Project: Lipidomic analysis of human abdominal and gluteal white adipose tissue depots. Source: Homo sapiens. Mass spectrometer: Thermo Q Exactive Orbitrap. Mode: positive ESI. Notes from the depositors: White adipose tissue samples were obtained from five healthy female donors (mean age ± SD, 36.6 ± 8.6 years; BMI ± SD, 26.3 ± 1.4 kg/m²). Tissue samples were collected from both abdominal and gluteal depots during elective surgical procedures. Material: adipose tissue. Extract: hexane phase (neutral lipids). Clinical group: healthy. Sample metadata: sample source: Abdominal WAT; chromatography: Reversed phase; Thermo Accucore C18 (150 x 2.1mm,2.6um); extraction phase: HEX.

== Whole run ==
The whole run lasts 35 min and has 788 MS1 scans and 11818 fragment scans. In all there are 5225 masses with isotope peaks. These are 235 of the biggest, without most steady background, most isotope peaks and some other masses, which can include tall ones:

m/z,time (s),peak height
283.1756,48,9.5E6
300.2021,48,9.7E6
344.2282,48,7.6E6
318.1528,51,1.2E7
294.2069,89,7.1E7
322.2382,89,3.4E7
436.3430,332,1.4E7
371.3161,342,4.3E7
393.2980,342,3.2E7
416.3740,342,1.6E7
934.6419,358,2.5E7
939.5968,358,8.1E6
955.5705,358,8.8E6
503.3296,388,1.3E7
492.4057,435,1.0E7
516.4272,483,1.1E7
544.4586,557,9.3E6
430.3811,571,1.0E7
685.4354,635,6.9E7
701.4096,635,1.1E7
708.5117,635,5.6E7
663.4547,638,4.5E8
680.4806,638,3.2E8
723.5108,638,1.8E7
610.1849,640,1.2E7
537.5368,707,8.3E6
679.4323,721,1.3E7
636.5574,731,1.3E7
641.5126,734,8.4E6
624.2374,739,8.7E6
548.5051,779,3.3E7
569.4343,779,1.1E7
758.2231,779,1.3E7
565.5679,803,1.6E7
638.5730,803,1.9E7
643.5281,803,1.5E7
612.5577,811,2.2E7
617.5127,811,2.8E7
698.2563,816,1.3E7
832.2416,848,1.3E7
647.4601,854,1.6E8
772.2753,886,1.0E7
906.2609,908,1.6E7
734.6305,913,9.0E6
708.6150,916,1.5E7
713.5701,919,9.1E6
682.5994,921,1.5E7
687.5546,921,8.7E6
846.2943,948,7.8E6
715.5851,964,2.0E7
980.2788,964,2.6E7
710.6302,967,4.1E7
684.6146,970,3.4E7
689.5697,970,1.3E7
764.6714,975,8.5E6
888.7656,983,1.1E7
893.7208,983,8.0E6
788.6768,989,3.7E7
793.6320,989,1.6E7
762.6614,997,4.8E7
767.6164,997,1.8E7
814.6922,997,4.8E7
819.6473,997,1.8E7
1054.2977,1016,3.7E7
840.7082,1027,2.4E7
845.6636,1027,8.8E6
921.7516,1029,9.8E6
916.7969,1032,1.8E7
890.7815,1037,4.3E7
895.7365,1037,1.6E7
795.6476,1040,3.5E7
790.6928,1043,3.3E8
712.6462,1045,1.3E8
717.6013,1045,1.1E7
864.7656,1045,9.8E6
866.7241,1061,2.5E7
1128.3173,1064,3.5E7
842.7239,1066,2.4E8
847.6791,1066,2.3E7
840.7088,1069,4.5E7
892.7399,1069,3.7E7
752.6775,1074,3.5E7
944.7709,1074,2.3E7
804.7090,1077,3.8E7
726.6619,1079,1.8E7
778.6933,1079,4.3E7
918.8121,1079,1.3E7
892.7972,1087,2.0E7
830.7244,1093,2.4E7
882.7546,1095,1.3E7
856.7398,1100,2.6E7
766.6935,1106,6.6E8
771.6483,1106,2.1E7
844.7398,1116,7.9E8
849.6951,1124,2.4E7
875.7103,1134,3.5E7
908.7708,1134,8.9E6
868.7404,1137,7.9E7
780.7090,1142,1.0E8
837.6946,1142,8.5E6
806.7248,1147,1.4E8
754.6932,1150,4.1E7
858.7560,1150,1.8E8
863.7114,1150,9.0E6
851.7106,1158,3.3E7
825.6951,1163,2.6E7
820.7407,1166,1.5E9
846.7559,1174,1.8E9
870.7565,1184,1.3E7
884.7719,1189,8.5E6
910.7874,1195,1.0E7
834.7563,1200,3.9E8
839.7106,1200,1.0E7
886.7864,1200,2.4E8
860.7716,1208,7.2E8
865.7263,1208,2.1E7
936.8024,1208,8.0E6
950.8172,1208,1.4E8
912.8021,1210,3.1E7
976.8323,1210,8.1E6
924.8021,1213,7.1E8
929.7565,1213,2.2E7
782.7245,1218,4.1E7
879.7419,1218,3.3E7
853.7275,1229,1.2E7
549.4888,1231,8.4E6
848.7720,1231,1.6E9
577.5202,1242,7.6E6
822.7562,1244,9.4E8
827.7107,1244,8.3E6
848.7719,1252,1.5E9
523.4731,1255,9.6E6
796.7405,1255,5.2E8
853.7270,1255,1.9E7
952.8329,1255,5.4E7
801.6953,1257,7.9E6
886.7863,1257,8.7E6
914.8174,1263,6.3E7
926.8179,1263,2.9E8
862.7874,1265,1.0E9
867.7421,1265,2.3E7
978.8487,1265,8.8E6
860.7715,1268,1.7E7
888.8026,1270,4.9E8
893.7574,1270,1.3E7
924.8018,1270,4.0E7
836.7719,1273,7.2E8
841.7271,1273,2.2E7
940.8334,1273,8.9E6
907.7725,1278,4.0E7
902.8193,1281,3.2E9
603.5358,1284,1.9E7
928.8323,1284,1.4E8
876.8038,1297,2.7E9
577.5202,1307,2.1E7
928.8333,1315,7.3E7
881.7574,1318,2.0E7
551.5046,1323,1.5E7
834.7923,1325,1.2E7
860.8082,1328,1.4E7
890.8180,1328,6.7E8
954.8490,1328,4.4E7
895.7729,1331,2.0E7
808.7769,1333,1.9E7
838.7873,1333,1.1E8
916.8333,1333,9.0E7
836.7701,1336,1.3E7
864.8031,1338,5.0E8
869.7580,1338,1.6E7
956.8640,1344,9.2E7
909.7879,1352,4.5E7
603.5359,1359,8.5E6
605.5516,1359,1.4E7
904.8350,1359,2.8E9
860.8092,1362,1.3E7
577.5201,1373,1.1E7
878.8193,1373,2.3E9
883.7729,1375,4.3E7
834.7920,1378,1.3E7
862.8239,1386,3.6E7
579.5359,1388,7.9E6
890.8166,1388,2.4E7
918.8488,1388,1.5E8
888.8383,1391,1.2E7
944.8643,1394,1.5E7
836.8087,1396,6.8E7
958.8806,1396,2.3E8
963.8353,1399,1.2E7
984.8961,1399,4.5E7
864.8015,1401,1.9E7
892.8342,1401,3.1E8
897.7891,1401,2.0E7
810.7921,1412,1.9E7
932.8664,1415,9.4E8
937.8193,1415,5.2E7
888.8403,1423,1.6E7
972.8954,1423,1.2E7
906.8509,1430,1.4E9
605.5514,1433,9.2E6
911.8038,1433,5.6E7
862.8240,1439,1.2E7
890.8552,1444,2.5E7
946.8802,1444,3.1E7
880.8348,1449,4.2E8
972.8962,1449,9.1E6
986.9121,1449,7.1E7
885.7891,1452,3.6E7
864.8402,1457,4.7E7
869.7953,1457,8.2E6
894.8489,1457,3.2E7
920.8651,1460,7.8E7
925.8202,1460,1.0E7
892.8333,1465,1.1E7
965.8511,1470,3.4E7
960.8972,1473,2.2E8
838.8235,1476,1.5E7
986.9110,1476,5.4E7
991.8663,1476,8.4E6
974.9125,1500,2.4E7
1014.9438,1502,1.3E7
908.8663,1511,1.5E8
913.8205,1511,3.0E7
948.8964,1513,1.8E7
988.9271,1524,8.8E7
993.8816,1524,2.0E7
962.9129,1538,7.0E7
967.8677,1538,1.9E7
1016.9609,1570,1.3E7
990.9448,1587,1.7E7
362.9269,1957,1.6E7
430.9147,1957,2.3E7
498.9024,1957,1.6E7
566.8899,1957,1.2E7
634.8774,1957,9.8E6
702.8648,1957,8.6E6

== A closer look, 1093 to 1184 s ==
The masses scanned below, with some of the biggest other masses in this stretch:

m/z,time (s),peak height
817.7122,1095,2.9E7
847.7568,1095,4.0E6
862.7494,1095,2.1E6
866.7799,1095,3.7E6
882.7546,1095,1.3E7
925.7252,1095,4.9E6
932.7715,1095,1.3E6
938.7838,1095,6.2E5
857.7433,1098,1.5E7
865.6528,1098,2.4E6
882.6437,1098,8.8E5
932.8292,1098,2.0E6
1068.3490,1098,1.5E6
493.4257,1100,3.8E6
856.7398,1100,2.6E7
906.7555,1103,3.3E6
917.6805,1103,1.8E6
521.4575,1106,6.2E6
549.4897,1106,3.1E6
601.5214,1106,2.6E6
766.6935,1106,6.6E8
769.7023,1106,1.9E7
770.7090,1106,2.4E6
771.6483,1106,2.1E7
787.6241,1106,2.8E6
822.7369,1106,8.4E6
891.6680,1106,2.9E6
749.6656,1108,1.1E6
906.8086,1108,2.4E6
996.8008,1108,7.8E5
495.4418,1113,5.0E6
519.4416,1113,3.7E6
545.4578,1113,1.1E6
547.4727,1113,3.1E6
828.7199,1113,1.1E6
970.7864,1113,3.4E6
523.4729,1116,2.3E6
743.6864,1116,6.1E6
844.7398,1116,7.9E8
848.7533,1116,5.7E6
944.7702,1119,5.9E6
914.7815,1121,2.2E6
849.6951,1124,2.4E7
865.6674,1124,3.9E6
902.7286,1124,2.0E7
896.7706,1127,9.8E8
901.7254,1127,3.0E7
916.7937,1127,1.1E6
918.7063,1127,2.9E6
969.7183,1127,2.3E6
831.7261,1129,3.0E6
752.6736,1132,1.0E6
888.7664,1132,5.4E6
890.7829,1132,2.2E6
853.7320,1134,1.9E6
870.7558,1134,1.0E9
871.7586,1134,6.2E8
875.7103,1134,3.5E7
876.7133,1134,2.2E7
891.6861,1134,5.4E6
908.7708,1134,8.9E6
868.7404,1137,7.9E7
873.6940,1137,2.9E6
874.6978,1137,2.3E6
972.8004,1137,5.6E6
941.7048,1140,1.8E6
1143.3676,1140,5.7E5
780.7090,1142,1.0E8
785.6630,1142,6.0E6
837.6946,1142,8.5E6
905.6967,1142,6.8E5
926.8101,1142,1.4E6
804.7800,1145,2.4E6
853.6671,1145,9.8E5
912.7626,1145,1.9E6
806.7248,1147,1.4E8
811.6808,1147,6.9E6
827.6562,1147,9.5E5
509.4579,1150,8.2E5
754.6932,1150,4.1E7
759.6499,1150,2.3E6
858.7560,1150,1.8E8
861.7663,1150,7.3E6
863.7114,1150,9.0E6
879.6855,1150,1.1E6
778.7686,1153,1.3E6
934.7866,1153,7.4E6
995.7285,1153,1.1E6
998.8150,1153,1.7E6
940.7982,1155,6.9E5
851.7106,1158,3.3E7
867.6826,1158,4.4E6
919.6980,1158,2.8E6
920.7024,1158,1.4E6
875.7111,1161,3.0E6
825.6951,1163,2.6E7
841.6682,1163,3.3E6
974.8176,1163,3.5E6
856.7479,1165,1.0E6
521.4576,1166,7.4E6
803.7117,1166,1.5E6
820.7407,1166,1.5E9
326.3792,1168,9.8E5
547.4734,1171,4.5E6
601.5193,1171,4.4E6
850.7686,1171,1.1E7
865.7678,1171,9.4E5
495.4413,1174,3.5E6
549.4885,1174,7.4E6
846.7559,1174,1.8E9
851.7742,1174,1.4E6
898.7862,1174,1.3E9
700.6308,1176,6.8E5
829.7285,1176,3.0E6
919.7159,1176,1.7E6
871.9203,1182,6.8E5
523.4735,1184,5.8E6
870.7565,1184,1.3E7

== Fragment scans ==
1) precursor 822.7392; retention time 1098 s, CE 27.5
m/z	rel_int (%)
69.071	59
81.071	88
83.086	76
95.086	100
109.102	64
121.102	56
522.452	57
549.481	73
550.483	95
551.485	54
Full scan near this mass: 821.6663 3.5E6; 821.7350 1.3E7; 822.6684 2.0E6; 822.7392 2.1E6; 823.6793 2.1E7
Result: Low-mass fragments fit 109.102 C8H13+, 95.086 C7H11+, 83.086 C6H11+, 81.071 C6H9+, 69.071 C5H9+. No formula scored well. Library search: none.

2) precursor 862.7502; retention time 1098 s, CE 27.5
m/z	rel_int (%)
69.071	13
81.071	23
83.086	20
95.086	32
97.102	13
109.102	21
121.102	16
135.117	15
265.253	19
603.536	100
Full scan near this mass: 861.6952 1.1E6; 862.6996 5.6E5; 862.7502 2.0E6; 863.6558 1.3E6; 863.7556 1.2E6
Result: Tentative composition C53H100NO7+. Another ion of the same compound would help confirm this.
Peak assignments: 603.536 C39H71O4+ | 265.253 C18H33O+ | 109.102 C8H13+ | 97.102 C7H13+ | 95.086 C7H11+ | 83.086 C6H11+ | 81.071 C6H9+ | 69.071 C5H9+

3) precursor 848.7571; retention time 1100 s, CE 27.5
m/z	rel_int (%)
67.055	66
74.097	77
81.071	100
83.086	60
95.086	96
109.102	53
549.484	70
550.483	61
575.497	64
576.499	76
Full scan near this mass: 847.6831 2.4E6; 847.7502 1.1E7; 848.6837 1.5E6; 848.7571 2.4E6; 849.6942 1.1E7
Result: Low-mass fragments fit 109.102 C8H13+, 95.086 C7H11+, 83.086 C6H11+, 81.071 C6H9+, 74.097 C4H12N+, 67.055 C5H7+. No formula scored well. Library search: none.

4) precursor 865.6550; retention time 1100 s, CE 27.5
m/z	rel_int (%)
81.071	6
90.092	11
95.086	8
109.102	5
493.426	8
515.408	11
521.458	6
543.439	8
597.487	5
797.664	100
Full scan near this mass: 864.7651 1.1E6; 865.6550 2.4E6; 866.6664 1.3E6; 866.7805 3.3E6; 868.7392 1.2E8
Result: Low-mass fragments fit 95.086 C7H11+, 90.092 C4H12NO+, 81.071 C6H9+. No formula scored well. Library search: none.

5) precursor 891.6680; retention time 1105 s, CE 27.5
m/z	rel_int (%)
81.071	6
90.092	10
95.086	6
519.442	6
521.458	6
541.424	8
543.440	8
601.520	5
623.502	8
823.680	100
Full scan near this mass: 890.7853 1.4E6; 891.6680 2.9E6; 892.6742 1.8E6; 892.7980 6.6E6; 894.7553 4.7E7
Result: Low-mass fragments fit 95.086 C7H11+, 90.092 C4H12NO+, 81.071 C6H9+. No formula scored well. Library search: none.

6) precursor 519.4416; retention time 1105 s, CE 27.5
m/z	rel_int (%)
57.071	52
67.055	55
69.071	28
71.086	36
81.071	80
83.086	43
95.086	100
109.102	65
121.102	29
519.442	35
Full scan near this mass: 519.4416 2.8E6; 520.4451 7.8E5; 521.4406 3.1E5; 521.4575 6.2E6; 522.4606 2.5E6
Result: Tentative composition C33H59O4+.
Peak assignments: 519.442 C33H59O4+ precursor | 109.102 C8H13+ | 95.086 C7H11+ | 83.086 C6H11+ | 81.071 C6H9+ | 71.086 C5H11+ | 69.071 C5H9+ | 67.055 C5H7+ | 57.071 C4H9+

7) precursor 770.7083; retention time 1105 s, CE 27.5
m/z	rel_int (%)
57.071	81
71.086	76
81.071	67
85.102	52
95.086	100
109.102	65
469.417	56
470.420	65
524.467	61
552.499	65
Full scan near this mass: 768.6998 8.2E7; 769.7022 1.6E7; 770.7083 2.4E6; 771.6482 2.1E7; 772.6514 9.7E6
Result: Low-mass fragments fit 109.102 C8H13+, 95.086 C7H11+, 85.102 C6H13+, 81.071 C6H9+, 71.086 C5H11+. No formula scored well. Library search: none.

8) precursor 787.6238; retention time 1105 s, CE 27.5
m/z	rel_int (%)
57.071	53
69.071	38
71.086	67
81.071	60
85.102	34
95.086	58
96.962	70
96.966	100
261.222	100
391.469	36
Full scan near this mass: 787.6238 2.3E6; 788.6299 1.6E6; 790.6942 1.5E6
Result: The ion is C47H88KO6+. Another ion of the same compound would help confirm this.
Peak assignments: 261.222 C18H29O+ | 95.086 C7H11+ | 85.102 C6H13+ | 81.071 C6H9+ | 71.086 C5H11+ | 69.071 C5H9+ | 57.071 C4H9+

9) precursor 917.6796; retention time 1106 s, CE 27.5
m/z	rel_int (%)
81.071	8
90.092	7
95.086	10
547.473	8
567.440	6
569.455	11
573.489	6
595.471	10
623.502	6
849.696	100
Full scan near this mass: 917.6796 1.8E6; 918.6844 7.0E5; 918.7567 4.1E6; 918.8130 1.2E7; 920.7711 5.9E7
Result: Low-mass fragments fit 95.086 C7H11+, 90.092 C4H12NO+, 81.071 C6H9+. No formula scored well. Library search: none.

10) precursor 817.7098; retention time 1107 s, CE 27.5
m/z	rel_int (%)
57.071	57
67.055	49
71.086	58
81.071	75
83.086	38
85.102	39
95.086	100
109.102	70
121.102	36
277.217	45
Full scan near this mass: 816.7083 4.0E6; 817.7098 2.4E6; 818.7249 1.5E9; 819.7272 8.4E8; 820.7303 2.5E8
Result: Tentative composition C51H94NO6+.

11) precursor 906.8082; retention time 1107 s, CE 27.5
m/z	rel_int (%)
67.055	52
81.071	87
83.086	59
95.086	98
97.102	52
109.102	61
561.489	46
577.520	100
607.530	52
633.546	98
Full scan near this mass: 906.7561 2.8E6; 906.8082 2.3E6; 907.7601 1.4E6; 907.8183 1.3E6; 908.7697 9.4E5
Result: Tentative composition C56H106NO7+. The selected precursor is its M+2 isotope peak. The spectrum may be mixed.

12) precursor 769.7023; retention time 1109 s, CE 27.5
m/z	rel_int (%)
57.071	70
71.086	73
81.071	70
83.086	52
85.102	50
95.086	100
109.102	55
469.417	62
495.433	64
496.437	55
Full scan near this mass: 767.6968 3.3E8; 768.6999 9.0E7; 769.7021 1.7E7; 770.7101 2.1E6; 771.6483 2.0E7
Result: The ion is C46H93N2O6+. Another ion of the same compound would help confirm this.

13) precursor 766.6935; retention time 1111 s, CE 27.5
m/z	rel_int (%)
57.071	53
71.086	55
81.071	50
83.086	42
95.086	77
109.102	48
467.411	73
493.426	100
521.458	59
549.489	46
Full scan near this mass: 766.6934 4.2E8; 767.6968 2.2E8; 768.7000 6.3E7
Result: Comes out with scan 8, and the two masses fit one molecule, C47H88O6, as [M+K]+ there and [M+NH4]+ here. triacylglycerol; TG 44:1; C47H88O6; [M+NH4]+.
Peak assignments: 549.489 C35H65O4+ | 521.458 C33H61O4+ | 493.426 C31H57O4+ | 467.411 C29H55O4+ | 109.102 C8H13+ | 95.086 C7H11+ | 83.086 C6H11+ | 81.071 C6H9+ | 71.086 C5H11+ | 57.071 C4H9+

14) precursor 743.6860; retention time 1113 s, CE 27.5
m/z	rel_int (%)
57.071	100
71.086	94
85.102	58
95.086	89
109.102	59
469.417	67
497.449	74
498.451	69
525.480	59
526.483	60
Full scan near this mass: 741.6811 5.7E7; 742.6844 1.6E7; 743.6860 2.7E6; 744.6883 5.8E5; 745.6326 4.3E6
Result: Low-mass fragments fit 109.102 C8H13+, 95.086 C7H11+, 85.102 C6H13+, 71.086 C5H11+. No formula scored well. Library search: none.

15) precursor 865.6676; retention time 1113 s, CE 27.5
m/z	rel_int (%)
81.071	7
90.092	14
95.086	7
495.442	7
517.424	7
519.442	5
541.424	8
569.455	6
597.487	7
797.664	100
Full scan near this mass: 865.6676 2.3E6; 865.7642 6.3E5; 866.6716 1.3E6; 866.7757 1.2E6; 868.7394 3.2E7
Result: The ion is C53H94KO6+. Another ion of the same compound would help confirm this.

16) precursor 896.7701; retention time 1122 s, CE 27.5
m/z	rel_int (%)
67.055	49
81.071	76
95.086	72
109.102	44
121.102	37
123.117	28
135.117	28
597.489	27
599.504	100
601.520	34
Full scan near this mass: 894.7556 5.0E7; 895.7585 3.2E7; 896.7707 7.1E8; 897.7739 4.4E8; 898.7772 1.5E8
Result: [M+NH4]+ of TG 54:6, C57H98O6 (rule-based lipid annotation).
Peak assignments: 601.520 C39H69O4+ | 599.504 C39H67O4+ | 597.489 C39H65O4+ | 109.102 C8H13+ | 95.086 C7H11+ | 81.071 C6H9+ | 67.055 C5H7+

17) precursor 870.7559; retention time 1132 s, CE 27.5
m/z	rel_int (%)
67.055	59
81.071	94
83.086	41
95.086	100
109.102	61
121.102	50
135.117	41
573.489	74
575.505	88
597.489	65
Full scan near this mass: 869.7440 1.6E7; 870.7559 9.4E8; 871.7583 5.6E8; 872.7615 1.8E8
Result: Level 3: TG 52:5 | C55H96O6 | [M+NH4]+.
Peak assignments: 597.489 C39H65O4+ | 575.505 C37H67O4+ | 573.489 C37H65O4+ | 109.102 C8H13+ | 95.086 C7H11+ | 83.086 C6H11+ | 81.071 C6H9+ | 67.055 C5H7+

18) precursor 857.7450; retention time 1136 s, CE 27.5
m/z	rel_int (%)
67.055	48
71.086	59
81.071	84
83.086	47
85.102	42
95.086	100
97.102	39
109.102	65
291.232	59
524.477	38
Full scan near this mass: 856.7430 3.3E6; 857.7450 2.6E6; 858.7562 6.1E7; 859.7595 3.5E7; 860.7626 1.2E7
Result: Tentative composition C54H98NO6+.

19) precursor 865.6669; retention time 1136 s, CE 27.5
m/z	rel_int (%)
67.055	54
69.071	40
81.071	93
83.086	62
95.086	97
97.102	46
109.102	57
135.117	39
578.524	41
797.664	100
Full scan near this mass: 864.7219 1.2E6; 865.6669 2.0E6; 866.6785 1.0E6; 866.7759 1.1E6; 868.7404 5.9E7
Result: Tentative composition C53H94KO6+. Another ion of the same compound would help confirm this.
Peak assignments: 109.102 C8H13+ | 97.102 C7H13+ | 95.086 C7H11+ | 83.086 C6H11+ | 81.071 C6H9+ | 69.071 C5H9+ | 67.055 C5H7+

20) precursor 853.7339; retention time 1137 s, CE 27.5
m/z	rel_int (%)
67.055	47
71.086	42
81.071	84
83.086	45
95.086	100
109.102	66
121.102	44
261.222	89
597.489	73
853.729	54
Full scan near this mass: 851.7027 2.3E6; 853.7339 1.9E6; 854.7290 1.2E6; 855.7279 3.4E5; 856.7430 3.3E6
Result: Comes out with scan 17, and the two masses fit one molecule, C55H96O6, as [M+NH4]+ there and [M+H]+ here. The ion is then C55H97O6+.
Peak assignments: 853.729 C55H97O6+ precursor | 597.489 C39H65O4+ | 261.222 C18H29O+ | 109.102 C8H13+ | 95.086 C7H11+ | 83.086 C6H11+ | 81.071 C6H9+ | 71.086 C5H11+ | 67.055 C5H7+

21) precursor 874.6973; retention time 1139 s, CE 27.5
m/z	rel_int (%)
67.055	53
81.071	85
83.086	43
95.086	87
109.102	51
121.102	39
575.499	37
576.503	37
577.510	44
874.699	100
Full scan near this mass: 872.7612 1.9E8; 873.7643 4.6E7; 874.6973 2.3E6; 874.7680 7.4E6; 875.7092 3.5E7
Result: Low-mass fragments fit 109.102 C8H13+, 95.086 C7H11+, 83.086 C6H11+, 81.071 C6H9+, 67.055 C5H7+. No formula scored well. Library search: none. The spectrum may be mixed.

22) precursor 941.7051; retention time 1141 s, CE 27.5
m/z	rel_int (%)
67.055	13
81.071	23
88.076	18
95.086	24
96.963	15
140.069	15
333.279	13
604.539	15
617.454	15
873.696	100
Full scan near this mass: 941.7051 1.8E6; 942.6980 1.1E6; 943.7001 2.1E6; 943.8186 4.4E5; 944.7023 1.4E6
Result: The ion is C59H98KO6+. Another ion of the same compound would help confirm this.

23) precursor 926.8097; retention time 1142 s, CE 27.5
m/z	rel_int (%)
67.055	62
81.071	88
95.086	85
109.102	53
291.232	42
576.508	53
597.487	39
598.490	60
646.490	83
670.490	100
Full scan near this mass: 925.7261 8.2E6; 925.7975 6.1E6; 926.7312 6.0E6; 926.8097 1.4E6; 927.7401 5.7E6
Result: Low-mass fragments fit 109.102 C8H13+, 95.086 C7H11+, 81.071 C6H9+, 67.055 C5H7+. No formula scored well. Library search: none. The spectrum may be mixed.

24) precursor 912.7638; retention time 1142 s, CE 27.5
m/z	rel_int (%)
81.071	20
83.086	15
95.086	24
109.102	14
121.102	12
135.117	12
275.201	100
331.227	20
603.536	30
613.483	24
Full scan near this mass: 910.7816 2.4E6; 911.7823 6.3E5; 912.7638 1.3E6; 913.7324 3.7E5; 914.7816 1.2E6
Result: Tentative composition C57H102NO7+.
Peak assignments: 613.483 C39H65O5+ | 603.536 C39H71O4+ | 275.201 C18H27O2+ | 109.102 C8H13+ | 95.086 C7H11+ | 83.086 C6H11+ | 81.071 C6H9+

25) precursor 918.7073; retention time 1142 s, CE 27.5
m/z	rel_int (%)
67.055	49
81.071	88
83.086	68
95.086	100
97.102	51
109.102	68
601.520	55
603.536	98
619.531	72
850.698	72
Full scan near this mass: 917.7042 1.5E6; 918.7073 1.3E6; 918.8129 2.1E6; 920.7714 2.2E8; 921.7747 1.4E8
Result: Low-mass fragments fit 109.102 C8H13+, 97.102 C7H13+, 95.086 C7H11+, 83.086 C6H11+, 81.071 C6H9+, 67.055 C5H7+. No formula scored well. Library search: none. The spectrum may be mixed.

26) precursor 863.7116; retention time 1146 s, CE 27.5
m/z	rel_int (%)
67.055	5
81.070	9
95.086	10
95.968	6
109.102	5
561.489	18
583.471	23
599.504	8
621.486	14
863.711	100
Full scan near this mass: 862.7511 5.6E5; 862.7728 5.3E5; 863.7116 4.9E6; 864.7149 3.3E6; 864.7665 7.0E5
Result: Ion C54H96NaO6+, likely [M+Na]+ of C54H96O6; structure open. Class: Glycerolipids.
Peak assignments: 863.711 C54H96NaO6+ precursor | 621.486 C39H66NaO4+ | 583.471 C36H64NaO4+ | 109.102 C8H13+ | 95.086 C7H11+ | 81.070 C6H9+ | 67.055 C5H7+

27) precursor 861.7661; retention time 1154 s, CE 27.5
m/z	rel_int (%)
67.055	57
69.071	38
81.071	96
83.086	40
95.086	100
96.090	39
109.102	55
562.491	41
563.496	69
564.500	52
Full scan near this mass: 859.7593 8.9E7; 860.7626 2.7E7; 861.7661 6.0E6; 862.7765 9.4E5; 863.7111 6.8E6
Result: Tentative composition C53H101N2O6+. Another ion of the same compound would help confirm this.
Peak assignments: 564.500 C35H66NO4+ | 563.496 C35H65NO4+• | 109.102 C8H13+ | 95.086 C7H11+ | 83.086 C6H11+ | 81.071 C6H9+ | 69.071 C5H9+ | 67.055 C5H7+

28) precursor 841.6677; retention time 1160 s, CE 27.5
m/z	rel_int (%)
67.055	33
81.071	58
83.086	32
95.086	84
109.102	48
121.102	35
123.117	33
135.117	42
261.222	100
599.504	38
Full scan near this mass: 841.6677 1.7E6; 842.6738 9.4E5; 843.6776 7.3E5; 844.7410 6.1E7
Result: Tentative composition C51H94KO6+.
Peak assignments: 599.504 C39H67O4+ | 261.222 C18H29O+ | 109.102 C8H13+ | 95.086 C7H11+ | 83.086 C6H11+ | 81.071 C6H9+ | 67.055 C5H7+

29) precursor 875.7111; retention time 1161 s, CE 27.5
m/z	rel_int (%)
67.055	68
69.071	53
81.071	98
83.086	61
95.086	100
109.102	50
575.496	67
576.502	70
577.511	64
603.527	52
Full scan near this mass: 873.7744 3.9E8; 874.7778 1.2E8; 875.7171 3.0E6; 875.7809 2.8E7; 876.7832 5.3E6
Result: Tentative composition C55H96NaO6+. The spectrum may be mixed.
Peak assignments: 109.102 C8H13+ | 95.086 C7H11+ | 83.086 C6H11+ | 81.071 C6H9+ | 69.071 C5H9+ | 67.055 C5H7+

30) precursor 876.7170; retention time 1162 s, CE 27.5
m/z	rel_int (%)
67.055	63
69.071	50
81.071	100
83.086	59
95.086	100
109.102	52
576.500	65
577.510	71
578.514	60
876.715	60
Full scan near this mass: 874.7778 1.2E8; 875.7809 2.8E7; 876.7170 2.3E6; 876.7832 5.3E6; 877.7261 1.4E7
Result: Tentative composition C55H96NaO6+. The spectrum may be mixed.

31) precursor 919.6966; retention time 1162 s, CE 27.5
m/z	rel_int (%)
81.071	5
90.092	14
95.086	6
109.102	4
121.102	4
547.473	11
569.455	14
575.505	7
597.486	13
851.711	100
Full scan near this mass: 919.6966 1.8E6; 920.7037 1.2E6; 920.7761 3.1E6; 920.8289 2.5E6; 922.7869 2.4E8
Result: Low-mass fragments fit 95.086 C7H11+, 90.092 C4H12NO+. No formula scored well. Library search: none.

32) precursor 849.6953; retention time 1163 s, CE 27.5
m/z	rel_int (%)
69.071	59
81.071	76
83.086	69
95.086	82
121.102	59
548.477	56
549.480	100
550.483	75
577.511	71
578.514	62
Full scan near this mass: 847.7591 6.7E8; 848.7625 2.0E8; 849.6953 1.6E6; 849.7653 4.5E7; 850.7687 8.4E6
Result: The ion is C53H94NaO6+. Another ion of the same compound would help confirm this. The spectrum may be mixed.

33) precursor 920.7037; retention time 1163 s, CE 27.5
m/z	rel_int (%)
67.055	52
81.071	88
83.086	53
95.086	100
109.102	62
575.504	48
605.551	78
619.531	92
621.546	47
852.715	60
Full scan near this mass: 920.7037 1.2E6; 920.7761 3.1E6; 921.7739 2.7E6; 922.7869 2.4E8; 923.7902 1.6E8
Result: Low-mass fragments fit 109.102 C8H13+, 95.086 C7H11+, 83.086 C6H11+, 81.071 C6H9+, 67.055 C5H7+. No formula scored well. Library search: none. The spectrum may be mixed.

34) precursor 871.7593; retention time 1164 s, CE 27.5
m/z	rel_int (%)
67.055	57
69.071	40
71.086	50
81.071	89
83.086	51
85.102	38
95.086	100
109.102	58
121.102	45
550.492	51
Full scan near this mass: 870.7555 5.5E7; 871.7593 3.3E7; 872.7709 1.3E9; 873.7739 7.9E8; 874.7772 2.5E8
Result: Tentative composition C55H100NO6+.

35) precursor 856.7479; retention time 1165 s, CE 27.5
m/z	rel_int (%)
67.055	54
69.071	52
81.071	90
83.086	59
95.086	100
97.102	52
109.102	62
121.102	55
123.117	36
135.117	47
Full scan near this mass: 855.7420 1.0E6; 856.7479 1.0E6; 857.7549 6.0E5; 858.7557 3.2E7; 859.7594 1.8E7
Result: Low-mass fragments fit 109.102 C8H13+, 97.102 C7H13+, 95.086 C7H11+, 83.086 C6H11+, 81.071 C6H9+, 69.071 C5H9+, 67.055 C5H7+. No formula scored well. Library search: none.

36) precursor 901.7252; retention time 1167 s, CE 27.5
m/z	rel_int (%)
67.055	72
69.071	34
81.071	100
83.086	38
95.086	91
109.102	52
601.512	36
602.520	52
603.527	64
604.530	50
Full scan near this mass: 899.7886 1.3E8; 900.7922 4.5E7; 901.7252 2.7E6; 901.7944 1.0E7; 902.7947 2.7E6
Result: This mass peaks at the same time as that of scan 16, and together they fit one molecule, C57H98O6, as [M+NH4]+ there and [M+Na]+ here. So this ion is probably C57H98NaO6+.
Peak assignments: 109.102 C8H13+ | 95.086 C7H11+ | 83.086 C6H11+ | 81.071 C6H9+ | 69.071 C5H9+ | 67.055 C5H7+

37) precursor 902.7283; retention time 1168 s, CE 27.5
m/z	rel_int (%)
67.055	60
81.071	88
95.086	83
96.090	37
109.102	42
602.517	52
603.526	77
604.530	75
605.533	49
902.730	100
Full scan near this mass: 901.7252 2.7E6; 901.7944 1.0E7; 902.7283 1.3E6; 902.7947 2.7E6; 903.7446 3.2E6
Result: Tentative composition C57H98NaO6+. The spectrum may be mixed.

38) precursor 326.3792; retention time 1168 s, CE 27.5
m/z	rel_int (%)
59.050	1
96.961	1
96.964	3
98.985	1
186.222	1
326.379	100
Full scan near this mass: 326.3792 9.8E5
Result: The ion is C22H48N+. A better scan would help confirm this.

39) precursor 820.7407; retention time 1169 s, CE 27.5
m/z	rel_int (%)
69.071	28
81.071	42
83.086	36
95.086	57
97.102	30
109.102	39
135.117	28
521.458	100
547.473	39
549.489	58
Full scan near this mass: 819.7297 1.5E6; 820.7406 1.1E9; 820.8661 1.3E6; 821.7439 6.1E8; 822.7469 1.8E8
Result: Appears at about the same time as scan 28, and together they fit one molecule, C51H94O6, as [M+K]+ there and [M+NH4]+ here. Lipid: TG 48:2 (C51H94O6, [M+NH4]+).
Peak assignments: 549.489 C35H65O4+ | 547.473 C35H63O4+ | 521.458 C33H61O4+ | 109.102 C8H13+ | 97.102 C7H13+ | 95.086 C7H11+ | 83.086 C6H11+ | 81.071 C6H9+ | 69.071 C5H9+

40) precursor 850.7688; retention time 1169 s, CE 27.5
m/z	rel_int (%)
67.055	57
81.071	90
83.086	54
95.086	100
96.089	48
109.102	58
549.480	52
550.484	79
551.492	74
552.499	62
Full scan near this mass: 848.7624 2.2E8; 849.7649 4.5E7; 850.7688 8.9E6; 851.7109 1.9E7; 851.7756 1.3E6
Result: Low-mass fragments fit 109.102 C8H13+, 95.086 C7H11+, 83.086 C6H11+, 81.071 C6H9+, 67.055 C5H7+. No formula scored well. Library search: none.

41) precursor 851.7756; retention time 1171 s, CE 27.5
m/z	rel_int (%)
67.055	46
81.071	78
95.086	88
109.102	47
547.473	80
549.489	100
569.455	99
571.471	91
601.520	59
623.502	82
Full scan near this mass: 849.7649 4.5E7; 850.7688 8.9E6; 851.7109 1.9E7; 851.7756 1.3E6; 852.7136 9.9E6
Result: Low-mass fragments fit 109.102 C8H13+, 95.086 C7H11+, 81.071 C6H9+, 67.055 C5H7+. No formula scored well. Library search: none. The spectrum may be mixed.

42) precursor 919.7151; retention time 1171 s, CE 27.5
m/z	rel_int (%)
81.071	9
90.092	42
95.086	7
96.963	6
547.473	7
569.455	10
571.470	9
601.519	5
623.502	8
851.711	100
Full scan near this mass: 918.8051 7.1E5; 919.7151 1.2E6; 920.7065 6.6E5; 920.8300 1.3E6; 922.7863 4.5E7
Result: The ion is C57H100KO6+. Another ion of the same compound would help confirm this.

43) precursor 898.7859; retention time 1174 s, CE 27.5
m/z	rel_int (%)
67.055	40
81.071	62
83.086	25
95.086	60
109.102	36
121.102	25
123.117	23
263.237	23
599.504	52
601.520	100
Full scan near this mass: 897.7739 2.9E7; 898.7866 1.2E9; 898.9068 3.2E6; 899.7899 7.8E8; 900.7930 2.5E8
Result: triacylglycerol; TG 54:5; C57H100O6; [M+NH4]+.
Peak assignments: 601.520 C39H69O4+ | 599.504 C39H67O4+ | 263.237 C18H31O+ | 109.102 C8H13+ | 95.086 C7H11+ | 83.086 C6H11+ | 81.071 C6H9+ | 67.055 C5H7+

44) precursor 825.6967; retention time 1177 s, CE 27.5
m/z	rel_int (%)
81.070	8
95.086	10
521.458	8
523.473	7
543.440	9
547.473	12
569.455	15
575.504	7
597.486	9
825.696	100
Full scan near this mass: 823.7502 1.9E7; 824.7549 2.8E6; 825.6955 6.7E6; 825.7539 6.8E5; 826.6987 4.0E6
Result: Comes out with scan 39, and the two masses fit one molecule, C51H94O6, as [M+NH4]+ there and [M+Na]+ here. So this ion is probably C51H94NaO6+.
Peak assignments: 825.696 C51H94NaO6+ precursor | 597.486 C37H66NaO4+ | 569.455 C35H62NaO4+ | 543.440 C33H60NaO4+ | 95.086 C7H11+ | 81.070 C6H9+

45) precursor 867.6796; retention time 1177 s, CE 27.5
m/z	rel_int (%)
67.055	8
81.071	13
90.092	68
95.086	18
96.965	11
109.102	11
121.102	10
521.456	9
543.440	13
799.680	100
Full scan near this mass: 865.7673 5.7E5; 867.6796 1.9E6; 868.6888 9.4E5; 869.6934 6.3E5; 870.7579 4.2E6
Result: Low-mass fragments fit 109.102 C8H13+, 95.086 C7H11+, 90.092 C4H12NO+, 81.071 C6H9+, 67.055 C5H7+. No formula scored well. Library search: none.

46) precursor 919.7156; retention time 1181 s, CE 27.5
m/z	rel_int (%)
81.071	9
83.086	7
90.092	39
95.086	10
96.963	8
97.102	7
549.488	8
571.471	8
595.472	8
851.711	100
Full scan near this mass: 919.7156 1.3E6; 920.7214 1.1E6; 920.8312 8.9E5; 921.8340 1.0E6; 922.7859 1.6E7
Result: Elutes with scan 43, and the two masses fit one molecule, C57H100O6, as [M+NH4]+ there and [M+K]+ here. So this ion is probably C57H100KO6+.

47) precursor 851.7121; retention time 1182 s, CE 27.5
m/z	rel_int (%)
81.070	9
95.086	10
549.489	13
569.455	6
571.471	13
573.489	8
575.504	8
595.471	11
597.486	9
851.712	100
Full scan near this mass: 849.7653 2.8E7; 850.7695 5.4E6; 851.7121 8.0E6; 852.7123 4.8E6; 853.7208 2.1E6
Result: Ion C53H96NaO6+, likely [M+Na]+ of C53H96O6; structure open.
Peak assignments: 851.712 C53H96NaO6+ precursor | 597.486 C37H66NaO4+ | 595.471 C37H64NaO4+ | 571.471 C35H64NaO4+ | 569.455 C35H62NaO4+ | 95.086 C7H11+ | 81.070 C6H9+

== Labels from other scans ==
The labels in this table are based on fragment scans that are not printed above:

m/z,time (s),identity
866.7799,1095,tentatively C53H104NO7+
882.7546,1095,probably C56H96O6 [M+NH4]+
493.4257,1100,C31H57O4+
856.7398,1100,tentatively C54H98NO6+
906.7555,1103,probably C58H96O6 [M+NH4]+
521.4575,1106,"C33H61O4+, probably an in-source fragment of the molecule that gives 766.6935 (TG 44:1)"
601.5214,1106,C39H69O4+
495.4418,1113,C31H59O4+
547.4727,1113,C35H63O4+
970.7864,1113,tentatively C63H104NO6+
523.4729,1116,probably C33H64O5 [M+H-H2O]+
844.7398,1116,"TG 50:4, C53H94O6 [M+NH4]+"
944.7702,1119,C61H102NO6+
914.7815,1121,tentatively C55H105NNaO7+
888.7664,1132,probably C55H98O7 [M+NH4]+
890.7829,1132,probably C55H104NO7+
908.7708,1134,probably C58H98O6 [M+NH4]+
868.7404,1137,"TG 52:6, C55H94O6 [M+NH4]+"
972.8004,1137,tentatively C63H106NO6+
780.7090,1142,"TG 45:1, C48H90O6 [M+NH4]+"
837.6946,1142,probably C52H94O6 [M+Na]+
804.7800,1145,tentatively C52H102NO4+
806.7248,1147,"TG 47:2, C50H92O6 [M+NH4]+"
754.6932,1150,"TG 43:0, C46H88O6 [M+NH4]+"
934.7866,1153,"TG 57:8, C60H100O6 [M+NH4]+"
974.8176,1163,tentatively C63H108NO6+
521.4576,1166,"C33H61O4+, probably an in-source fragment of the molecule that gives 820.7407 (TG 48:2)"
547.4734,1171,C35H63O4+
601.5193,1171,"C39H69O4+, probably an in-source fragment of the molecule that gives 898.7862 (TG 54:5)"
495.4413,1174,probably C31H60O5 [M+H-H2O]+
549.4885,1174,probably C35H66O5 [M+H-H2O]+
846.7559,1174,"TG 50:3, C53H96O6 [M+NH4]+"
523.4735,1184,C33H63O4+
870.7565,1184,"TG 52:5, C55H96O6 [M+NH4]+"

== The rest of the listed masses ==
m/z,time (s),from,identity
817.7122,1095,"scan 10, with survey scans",probably an isotope peak of 816.7089
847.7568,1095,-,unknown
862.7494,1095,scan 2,tentatively C53H100NO7+
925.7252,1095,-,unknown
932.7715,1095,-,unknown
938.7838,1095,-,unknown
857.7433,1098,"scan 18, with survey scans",probably an isotope peak of 856.7398
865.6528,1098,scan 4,unknown
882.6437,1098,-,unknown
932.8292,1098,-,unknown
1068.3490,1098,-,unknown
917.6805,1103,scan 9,unknown
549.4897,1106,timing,probably an in-source fragment of the molecule that gives 766.6935 (TG 44:1)
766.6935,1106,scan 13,"TG 44:1, C47H88O6 [M+NH4]+"
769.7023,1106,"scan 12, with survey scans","probably an isotope peak of 766.6935, and not the ion that its scan alone suggests"
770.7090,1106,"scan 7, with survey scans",probably an isotope peak of 766.6935
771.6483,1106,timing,probably [M+Na]+ of the molecule that gives 766.6935 (TG 44:1)
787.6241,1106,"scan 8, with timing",probably [M+K]+ of the molecule that gives 766.6935 (TG 44:1)
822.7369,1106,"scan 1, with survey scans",probably an isotope peak of 818.7246
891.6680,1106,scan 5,unknown
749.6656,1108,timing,probably [M+H]+ of the molecule that gives 766.6935 (TG 44:1)
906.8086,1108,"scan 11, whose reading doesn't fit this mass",unknown
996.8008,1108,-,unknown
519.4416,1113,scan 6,tentatively C33H59O4+
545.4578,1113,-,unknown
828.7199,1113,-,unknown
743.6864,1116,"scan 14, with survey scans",probably an isotope peak of 740.6776
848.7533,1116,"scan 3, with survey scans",probably an isotope peak of 844.7398
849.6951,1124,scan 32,probably C53H94NaO6+ (the spectrum may be mixed)
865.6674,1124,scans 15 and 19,probably C53H94KO6+
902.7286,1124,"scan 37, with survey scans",probably an isotope peak of 901.7254
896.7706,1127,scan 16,"TG 54:6, C57H98O6 [M+NH4]+"
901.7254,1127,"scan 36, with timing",probably [M+Na]+ of the molecule that gives 896.7706 (TG 54:6)
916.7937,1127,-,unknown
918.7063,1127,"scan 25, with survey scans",probably an isotope peak of 917.7016
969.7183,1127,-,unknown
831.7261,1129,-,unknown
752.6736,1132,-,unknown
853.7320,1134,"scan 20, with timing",probably [M+H]+ of the molecule that gives 870.7558 (TG 52:5)
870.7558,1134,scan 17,"TG 52:5, C55H96O6 [M+NH4]+"
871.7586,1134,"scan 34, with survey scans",probably an isotope peak of 870.7558
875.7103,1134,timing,probably [M+Na]+ of the molecule that gives 870.7558 (TG 52:5)
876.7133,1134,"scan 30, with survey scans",probably an isotope peak of 875.7103
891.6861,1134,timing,probably [M+K]+ of the molecule that gives 870.7558 (TG 52:5)
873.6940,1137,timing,probably [M+Na]+ of the molecule that gives 868.7404 (TG 52:6)
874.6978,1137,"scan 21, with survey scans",probably an isotope peak of 873.6940
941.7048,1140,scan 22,probably C59H98KO6+
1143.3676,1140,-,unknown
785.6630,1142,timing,probably [M+Na]+ of the molecule that gives 780.7090 (TG 45:1)
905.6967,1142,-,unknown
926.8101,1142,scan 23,unknown
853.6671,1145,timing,probably [M+K]+ of the molecule that gives 837.6946 (C52H94O6)
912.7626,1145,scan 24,tentatively C57H102NO7+
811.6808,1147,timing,probably [M+Na]+ of the molecule that gives 806.7248 (TG 47:2)
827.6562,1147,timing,probably [M+K]+ of the molecule that gives 806.7248 (TG 47:2)
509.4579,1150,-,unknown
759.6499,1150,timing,probably [M+Na]+ of the molecule that gives 754.6932 (TG 43:0)
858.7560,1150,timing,probably [M+NH4]+ of the molecule that gives 863.7114 (C54H96O6)
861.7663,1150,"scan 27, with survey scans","probably an isotope peak of 858.7560, and not the ion that its scan alone suggests"
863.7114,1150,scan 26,probably C54H96O6 [M+Na]+
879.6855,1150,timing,probably [M+K]+ of the molecule that gives 863.7114 (C54H96O6)
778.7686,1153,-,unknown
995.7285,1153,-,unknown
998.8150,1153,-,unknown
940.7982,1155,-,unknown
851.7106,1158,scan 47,probably C53H96O6 [M+Na]+
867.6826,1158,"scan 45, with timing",probably [M+K]+ of the molecule that gives 851.7106 (C53H96O6)
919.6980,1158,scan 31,unknown
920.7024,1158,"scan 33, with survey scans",probably an isotope peak of 919.6980
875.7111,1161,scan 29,tentatively C55H96NaO6+ (the spectrum may be mixed)
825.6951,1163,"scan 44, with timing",probably [M+Na]+ of the molecule that gives 820.7407 (TG 48:2)
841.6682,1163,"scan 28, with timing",probably [M+K]+ of the molecule that gives 820.7407 (TG 48:2)
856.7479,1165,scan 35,unknown
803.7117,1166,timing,probably [M+H]+ of the molecule that gives 820.7407 (TG 48:2)
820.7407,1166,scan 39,"TG 48:2, C51H94O6 [M+NH4]+"
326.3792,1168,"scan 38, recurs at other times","probably C22H48N+ (perhaps background, or a peak's tail)"
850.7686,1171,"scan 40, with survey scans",probably an isotope peak of 846.7559
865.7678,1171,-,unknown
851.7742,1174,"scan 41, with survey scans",probably an isotope peak of 846.7559
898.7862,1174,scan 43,"TG 54:5, C57H100O6 [M+NH4]+"
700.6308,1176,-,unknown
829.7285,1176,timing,probably [M+H]+ of the molecule that gives 846.7559 (TG 50:3)
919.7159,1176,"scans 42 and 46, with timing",probably [M+K]+ of the molecule that gives 898.7862 (TG 54:5)
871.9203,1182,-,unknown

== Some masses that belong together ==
- At 1106 s, 6 masses probably come from one molecule, TG 44:1 (C47H88O6): 766.6935 [M+NH4]+, 749.6656 [M+H]+, 771.6483 [M+Na]+, 787.6241 [M+K]+, 521.4575 fragment and 549.4897 fragment.
- At 1127 s, 2 masses probably come from one molecule, TG 54:6 (C57H98O6): 896.7706 [M+NH4]+ and 901.7254 [M+Na]+.
- At 1134 s, 4 masses probably come from one molecule, TG 52:5 (C55H96O6): 870.7558 [M+NH4]+, 853.7320 [M+H]+, 875.7103 [M+Na]+ and 891.6861 [M+K]+.
- At 1137 s, 2 masses probably come from one molecule, TG 52:6 (C55H94O6): 868.7404 [M+NH4]+ and 873.6940 [M+Na]+.
- At 1142 s, 2 masses probably come from one molecule, TG 45:1 (C48H90O6): 780.7090 [M+NH4]+ and 785.6630 [M+Na]+.
- At 1142 s, 2 masses probably come from one molecule, C52H94O6: 837.6946 [M+Na]+ and 853.6671 [M+K]+.
- At 1147 s, 3 masses probably come from one molecule, TG 47:2 (C50H92O6): 806.7248 [M+NH4]+, 811.6808 [M+Na]+ and 827.6562 [M+K]+.
- At 1150 s, 2 masses probably come from one molecule, TG 43:0 (C46H88O6): 754.6932 [M+NH4]+ and 759.6499 [M+Na]+.
- At 1150 s, 3 masses probably come from one molecule, C54H96O6: 863.7114 [M+Na]+, 858.7560 [M+NH4]+ and 879.6855 [M+K]+.
- At 1158 s, 2 masses probably come from one molecule, C53H96O6: 851.7106 [M+Na]+ and 867.6826 [M+K]+.
- At 1166 s, 5 masses probably come from one molecule, TG 48:2 (C51H94O6): 820.7407 [M+NH4]+, 803.7117 [M+H]+, 825.6951 [M+Na]+, 841.6682 [M+K]+ and 521.4576 fragment.
- At 1174 s, 3 masses probably come from one molecule, TG 54:5 (C57H100O6): 898.7862 [M+NH4]+, 919.7159 [M+K]+ and 601.5193 fragment.
- At 1174 s, 2 masses probably come from one molecule, TG 50:3 (C53H96O6): 846.7559 [M+NH4]+ and 829.7285 [M+H]+.